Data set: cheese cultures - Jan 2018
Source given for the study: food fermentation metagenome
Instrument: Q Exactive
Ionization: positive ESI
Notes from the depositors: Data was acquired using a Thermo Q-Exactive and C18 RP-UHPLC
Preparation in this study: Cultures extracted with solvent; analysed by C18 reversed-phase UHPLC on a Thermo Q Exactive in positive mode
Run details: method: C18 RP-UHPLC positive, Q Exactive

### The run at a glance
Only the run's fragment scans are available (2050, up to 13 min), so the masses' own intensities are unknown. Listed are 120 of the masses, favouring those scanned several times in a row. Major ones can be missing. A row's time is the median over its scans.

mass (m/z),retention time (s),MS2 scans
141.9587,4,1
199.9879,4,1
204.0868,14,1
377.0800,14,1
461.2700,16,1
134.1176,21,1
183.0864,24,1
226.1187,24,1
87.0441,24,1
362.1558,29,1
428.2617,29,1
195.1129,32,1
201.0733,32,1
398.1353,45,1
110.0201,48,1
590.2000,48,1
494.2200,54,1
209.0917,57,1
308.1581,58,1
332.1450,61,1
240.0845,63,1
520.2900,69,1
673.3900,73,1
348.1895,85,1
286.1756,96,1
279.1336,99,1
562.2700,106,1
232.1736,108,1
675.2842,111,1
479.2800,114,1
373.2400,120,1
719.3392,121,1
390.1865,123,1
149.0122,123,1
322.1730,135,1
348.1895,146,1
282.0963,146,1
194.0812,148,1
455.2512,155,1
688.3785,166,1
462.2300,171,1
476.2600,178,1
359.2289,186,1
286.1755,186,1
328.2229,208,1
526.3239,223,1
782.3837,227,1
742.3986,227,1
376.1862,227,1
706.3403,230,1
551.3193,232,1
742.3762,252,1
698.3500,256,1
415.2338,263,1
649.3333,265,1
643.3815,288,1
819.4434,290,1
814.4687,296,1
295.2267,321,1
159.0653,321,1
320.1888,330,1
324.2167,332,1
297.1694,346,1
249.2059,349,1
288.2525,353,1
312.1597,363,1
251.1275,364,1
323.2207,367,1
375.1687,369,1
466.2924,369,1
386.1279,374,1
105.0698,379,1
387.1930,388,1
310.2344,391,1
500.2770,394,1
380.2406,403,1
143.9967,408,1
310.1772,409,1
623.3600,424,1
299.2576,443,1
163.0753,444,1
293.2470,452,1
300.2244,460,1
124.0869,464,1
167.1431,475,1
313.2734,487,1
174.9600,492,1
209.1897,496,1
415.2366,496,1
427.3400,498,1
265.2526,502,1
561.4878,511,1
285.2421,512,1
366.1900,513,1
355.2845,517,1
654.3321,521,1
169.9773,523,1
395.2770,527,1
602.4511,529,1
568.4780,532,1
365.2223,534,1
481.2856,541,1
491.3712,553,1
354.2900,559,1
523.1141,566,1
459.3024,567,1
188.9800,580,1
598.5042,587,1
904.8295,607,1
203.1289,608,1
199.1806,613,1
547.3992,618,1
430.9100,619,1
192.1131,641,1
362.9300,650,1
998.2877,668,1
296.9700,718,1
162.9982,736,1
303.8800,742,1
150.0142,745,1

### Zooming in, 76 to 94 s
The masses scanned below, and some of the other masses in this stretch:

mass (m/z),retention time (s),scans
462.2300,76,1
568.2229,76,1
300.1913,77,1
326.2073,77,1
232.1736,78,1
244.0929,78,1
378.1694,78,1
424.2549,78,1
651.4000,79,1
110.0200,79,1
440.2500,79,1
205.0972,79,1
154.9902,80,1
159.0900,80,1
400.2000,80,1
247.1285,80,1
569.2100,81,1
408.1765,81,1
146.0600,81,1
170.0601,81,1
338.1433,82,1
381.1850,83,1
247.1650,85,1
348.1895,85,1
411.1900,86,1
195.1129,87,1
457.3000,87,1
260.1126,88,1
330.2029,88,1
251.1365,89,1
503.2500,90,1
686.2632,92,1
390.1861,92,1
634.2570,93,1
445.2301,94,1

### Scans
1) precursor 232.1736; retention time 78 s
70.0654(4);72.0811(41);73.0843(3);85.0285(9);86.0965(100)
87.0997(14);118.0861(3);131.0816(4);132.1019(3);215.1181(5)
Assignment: Tentatively ValylIsoleucine, CCC(C)C(NC(=O)C(N)C(C)C)C(=O)O or a related isomer (C11H22N2O3, [M+H]+). The selected precursor is its M+1 isotope peak. (p = 0.51)

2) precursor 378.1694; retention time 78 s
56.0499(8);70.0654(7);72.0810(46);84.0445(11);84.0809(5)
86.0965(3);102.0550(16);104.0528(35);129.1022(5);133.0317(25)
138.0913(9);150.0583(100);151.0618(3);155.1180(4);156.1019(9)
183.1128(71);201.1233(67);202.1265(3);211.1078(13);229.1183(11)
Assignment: Tentatively Glu-Val-Met, CSCCC(NC(=O)C(NC(=O)C(N)CCC(=O)O)C(C)C)C(=O)O or a related isomer (C15H27N3O6S, [M+H]+). (p = 0.53).
Peak formulas, by exact mass:
- 229.1183: C10H17N2O4+
- 211.1078: C10H15N2O3+
- 201.1233: C9H17N2O3+
- 183.1128: C9H15N2O2+
- 156.1019: C8H14NO2+
- 155.1180: C8H15N2O+
- 150.0583: C5H12NO2S+
- 138.0913: C8H12NO+
- 133.0317: C5H9O2S+
- 129.1022: C6H13N2O+
- 104.0528: C4H10NS+
- 102.0550: C4H8NO2+
- 84.0809: C5H10N+
- 84.0445: C4H6NO+
- 72.0810: C4H10N+
- 70.0654: C4H8N+
- 56.0499: C3H6N+

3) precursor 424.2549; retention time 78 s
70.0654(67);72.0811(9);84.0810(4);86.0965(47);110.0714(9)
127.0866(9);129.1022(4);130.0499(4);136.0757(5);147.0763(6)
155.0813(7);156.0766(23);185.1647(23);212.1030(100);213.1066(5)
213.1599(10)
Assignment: Best ion formula, uncertain: C20H34N5O5+. (p = 0.66).
Peak formulas, by exact mass:
- 213.1599: C11H21N2O2+
- 212.1030: C9H14N3O3+
- 185.1647: C10H21N2O+
- 156.0766: C6H10N3O2+
- 155.0813: C7H11N2O2+
- 147.0763: C5H11N2O3+
- 136.0757: C8H10NO+
- 130.0499: C5H8NO3+
- 127.0866: C6H11N2O+
- 110.0714: C5H8N3+
- 86.0965: C5H12N+
- 72.0811: C4H10N+
- 70.0654: C4H8N+

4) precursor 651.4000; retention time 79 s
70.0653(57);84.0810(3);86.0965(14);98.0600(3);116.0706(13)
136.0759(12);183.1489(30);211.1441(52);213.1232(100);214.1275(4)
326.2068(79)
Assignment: Low-mass fragments fit 136.0759 C8H10NO+, 116.0706 C5H10NO2+, 86.0965 C5H12N+, 70.0653 C4H8N+. Commonly read as 70.0653 (proline immonium), though other structures fit.

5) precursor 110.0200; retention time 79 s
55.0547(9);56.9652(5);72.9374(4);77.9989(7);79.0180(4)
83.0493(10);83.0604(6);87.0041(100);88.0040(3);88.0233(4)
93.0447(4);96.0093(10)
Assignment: No confident match or formula.

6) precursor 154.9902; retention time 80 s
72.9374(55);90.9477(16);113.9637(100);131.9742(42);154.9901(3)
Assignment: Likely inorganic or metal-containing ion. (p = 0.80)

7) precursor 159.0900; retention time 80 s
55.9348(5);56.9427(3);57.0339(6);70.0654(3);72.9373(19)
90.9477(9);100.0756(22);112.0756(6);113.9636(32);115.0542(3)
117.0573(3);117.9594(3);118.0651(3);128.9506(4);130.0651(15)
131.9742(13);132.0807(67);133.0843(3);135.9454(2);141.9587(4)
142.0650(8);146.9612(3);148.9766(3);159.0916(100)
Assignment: Likely formula C10H10N2 ([M+H]+, ion C10H11N2+).

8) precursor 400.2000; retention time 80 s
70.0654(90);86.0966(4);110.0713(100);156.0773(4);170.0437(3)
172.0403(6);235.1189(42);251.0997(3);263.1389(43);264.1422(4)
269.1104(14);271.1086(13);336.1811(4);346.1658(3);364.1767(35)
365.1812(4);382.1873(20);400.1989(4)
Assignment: Tentatively NC(Cc1cnc[nH]1)C(=O)N1CCCC1C(=O)NC(Cc1ccccc1)C(=O)O or a related isomer (C20H25N5O4, [M+H]+). (p = 0.59).
Peak formulas, by exact mass:
- 400.1989: precursor
- 382.1873: C20H24N5O3+
- 364.1767: C20H22N5O2+
- 336.1811: C19H22N5O+
- 271.1086: C15H15N2O3+
- 263.1389: C14H19N2O3+
- 235.1189: C11H15N4O2+
- 156.0773: C6H10N3O2+
- 110.0713: C5H8N3+
- 70.0654: C4H8N+

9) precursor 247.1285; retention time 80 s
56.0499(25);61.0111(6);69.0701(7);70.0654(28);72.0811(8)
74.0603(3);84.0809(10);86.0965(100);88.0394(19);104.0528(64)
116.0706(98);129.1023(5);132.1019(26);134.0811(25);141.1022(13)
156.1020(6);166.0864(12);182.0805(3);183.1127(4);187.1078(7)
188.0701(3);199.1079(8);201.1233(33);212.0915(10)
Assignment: Tentatively Asp-Ile, CCC(C)C(NC(=O)C(N)CC(=O)O)C(=O)O or a related isomer (C10H18N2O5, [M+H]+). (p = 0.62).
Peak formulas, by exact mass:
- 212.0915: C10H14NO4+
- 201.1233: C9H17N2O3+
- 199.1079: C9H15N2O3+
- 187.1078: C8H15N2O3+
- 183.1127: C9H15N2O2+
- 166.0864: C9H12NO2+
- 156.1020: C8H14NO2+
- 141.1022: C7H13N2O+
- 134.0811: C5H12NO3+
- 132.1019: C6H14NO2+
- 129.1023: C6H13N2O+
- 116.0706: C5H10NO2+
- 88.0394: C3H6NO2+
- 86.0965: C5H12N+
- 84.0809: C5H10N+
- 72.0811: C4H10N+
- 70.0654: C4H8N+
- 69.0701: C5H9+
- 56.0499: C3H6N+

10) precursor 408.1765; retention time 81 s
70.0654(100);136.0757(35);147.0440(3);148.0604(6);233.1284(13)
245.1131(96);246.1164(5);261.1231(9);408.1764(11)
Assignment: Tentatively Tyr-Pro-Glu, NC(Cc1ccc(O)cc1)C(=O)N1CCCC1C(=O)NC(CCC(=O)O)C(=O)O or a related isomer (C19H25N3O7, [M+H]+). (p = 0.64).
Peak formulas, by exact mass:
- 408.1764: precursor
- 261.1231: C14H17N2O3+
- 245.1131: C10H17N2O5+
- 233.1284: C13H17N2O2+
- 148.0604: C5H10NO4+
- 136.0757: C8H10NO+
- 70.0654: C4H8N+

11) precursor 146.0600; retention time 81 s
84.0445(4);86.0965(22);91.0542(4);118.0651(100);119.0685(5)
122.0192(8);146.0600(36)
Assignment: Ion formula C9H8NO+; adduct and structure open. A better scan would help confirm this. (p = 0.98).
Peak formulas, by exact mass:
- 146.0600: precursor
- 118.0651: C8H8N+

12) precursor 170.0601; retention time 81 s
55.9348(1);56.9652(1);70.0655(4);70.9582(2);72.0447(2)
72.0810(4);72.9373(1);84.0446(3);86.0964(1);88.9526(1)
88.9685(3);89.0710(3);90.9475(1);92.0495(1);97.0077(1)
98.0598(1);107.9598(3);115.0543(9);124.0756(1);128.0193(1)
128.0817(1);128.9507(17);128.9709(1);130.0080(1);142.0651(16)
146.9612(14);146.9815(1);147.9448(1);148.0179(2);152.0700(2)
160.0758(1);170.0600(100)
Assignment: [M+H-H2O]+ of C11H9NO2; best candidate, uncertain: Indoleacrylic acid, O=C(O)C=Cc1c[nH]c2ccccc12.

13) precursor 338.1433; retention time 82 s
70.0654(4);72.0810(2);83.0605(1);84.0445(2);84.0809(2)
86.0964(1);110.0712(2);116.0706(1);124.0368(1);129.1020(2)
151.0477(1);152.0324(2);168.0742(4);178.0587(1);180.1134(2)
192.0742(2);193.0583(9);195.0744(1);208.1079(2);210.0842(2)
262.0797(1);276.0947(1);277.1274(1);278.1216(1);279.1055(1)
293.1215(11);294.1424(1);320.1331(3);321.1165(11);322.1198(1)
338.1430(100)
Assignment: Tentatively N2-Acetyl-glutaminyl-glutamamide, CC(=O)NC(CCC(N)=O)C(=O)NC(CCC(N)=O)C(N)=O or a related isomer (C12H21N5O5, [M+Na]+). (p = 0.52).
Chance of each structure for C12H21N5O5 [M+Na]+:
- N2-Acetyl-glutaminyl-glutamamide, CC(=O)NC(CCC(N)=O)C(=O)NC(CCC(N)=O)C(N)=O: 0.44
- none of these: 0.56
Peak formulas, by exact mass:
- 338.1430: precursor
- 321.1165: C12H18N4NaO5+
- 320.1331: C12H19N5NaO4+
- 293.1215: C11H18N4NaO4+
- 279.1055: C10H16N4NaO4+
- 278.1216: C10H17N5NaO3+
- 277.1274: C11H18N4NaO3+
- 276.0947: C11H15N3NaO4+
- 262.0797: C10H13N3NaO4+
- 208.1079: C10H14N3O2+
- 195.0744: C7H12N2NaO3+
- 193.0583: C7H10N2NaO3+
- 192.0742: C7H11N3NaO2+
- 180.1134: C9H14N3O+
- 178.0587: C6H9N3NaO2+
- 168.0742: C5H11N3NaO2+
- 152.0324: C5H7NNaO3+
- 151.0477: C5H8N2NaO2+
- 129.1020: C6H13N2O+
- 124.0368: C4H7NNaO2+
- 116.0706: C5H10NO2+
- 110.0712: C5H8N3+
- 86.0964: C5H12N+
- 84.0809: C5H10N+
- 84.0445: C4H6NO+
- 83.0605: C4H7N2+
- 72.0810: C4H10N+
- 70.0654: C4H8N+

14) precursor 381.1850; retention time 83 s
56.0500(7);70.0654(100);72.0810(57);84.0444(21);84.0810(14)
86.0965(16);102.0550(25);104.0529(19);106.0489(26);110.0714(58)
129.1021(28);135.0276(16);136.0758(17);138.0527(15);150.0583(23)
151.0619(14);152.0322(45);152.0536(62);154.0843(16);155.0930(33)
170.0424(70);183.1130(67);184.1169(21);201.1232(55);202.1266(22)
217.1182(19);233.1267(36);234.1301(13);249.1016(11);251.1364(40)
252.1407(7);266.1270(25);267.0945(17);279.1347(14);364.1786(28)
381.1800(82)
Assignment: Low-mass fragments fit 155.0930 C6H11N4O+, 136.0758 C8H10NO+, 129.1021 C6H13N2O+, 110.0714 C5H8N3+, 102.0550 C4H8NO2+, 86.0965 C5H12N+, 84.0810 C5H10N+, 84.0444 C4H6NO+, 72.0810 C4H10N+, 70.0654 C4H8N+, 56.0500 C3H6N+. Commonly read as 136.0758 (tyrosine immonium), 110.0714 (histidine immonium), 86.0965 (leucine or isoleucine immonium), though other structures fit.

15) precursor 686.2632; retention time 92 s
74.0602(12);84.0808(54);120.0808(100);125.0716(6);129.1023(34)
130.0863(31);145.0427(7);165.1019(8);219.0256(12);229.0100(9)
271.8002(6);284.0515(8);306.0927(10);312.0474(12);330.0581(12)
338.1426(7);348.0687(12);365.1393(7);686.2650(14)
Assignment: Low-mass fragments fit 130.0863 C6H12NO2+, 129.1023 C6H13N2O+, 125.0716 C6H9N2O+, 120.0808 C8H10N+, 84.0808 C5H10N+, 74.0602 C3H8NO+. Commonly read as 120.0808 (phenylalanine immonium), 84.0808 (lysine or pipecolate immonium), though other structures fit. Candidate ion formulas, none certain: C26H44N3O18+, score 0.09.

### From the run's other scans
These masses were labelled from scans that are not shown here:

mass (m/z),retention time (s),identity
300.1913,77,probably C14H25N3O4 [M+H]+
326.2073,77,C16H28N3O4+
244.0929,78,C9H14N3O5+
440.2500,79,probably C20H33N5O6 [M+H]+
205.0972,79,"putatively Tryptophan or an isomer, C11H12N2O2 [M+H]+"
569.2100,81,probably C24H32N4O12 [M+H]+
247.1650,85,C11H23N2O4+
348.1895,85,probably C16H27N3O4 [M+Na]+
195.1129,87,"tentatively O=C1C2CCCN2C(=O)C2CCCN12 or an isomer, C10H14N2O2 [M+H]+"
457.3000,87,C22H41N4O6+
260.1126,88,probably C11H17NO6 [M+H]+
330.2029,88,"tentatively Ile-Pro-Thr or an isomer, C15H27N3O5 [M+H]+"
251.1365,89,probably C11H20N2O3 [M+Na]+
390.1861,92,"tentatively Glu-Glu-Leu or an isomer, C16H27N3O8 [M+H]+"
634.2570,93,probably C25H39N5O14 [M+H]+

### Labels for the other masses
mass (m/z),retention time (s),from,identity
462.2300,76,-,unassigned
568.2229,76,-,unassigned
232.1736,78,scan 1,perhaps an isotope peak of C11H23N2O3+
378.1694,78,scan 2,"tentatively Glu-Val-Met or an isomer, C15H27N3O6S [M+H]+"
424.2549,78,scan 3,tentatively C20H34N5O5+
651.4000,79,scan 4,unassigned
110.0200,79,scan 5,unassigned
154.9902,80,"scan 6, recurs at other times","probably an inorganic or metal-containing ion (perhaps background, or a peak's tail)"
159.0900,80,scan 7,probably C10H10N2 [M+H]+
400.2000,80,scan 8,"tentatively NC(Cc1cnc[nH]1)C(=O)N1CCCC1C(=O)NC(Cc1ccccc1)C(=O)O or an isomer, C20H25N5O4 [M+H]+"
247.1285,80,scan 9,"tentatively Asp-Ile or an isomer, C10H18N2O5 [M+H]+"
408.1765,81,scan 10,"tentatively Tyr-Pro-Glu or an isomer, C19H25N3O7 [M+H]+"
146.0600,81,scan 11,probably C9H8NO+
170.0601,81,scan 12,"tentatively Indoleacrylic acid, C11H9NO2 [M+H-H2O]+"
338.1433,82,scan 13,"tentatively N2-Acetyl-glutaminyl-glutamamide or an isomer, C12H21N5O5 [M+Na]+"
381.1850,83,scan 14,unassigned
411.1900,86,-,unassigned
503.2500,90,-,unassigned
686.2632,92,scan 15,unassigned
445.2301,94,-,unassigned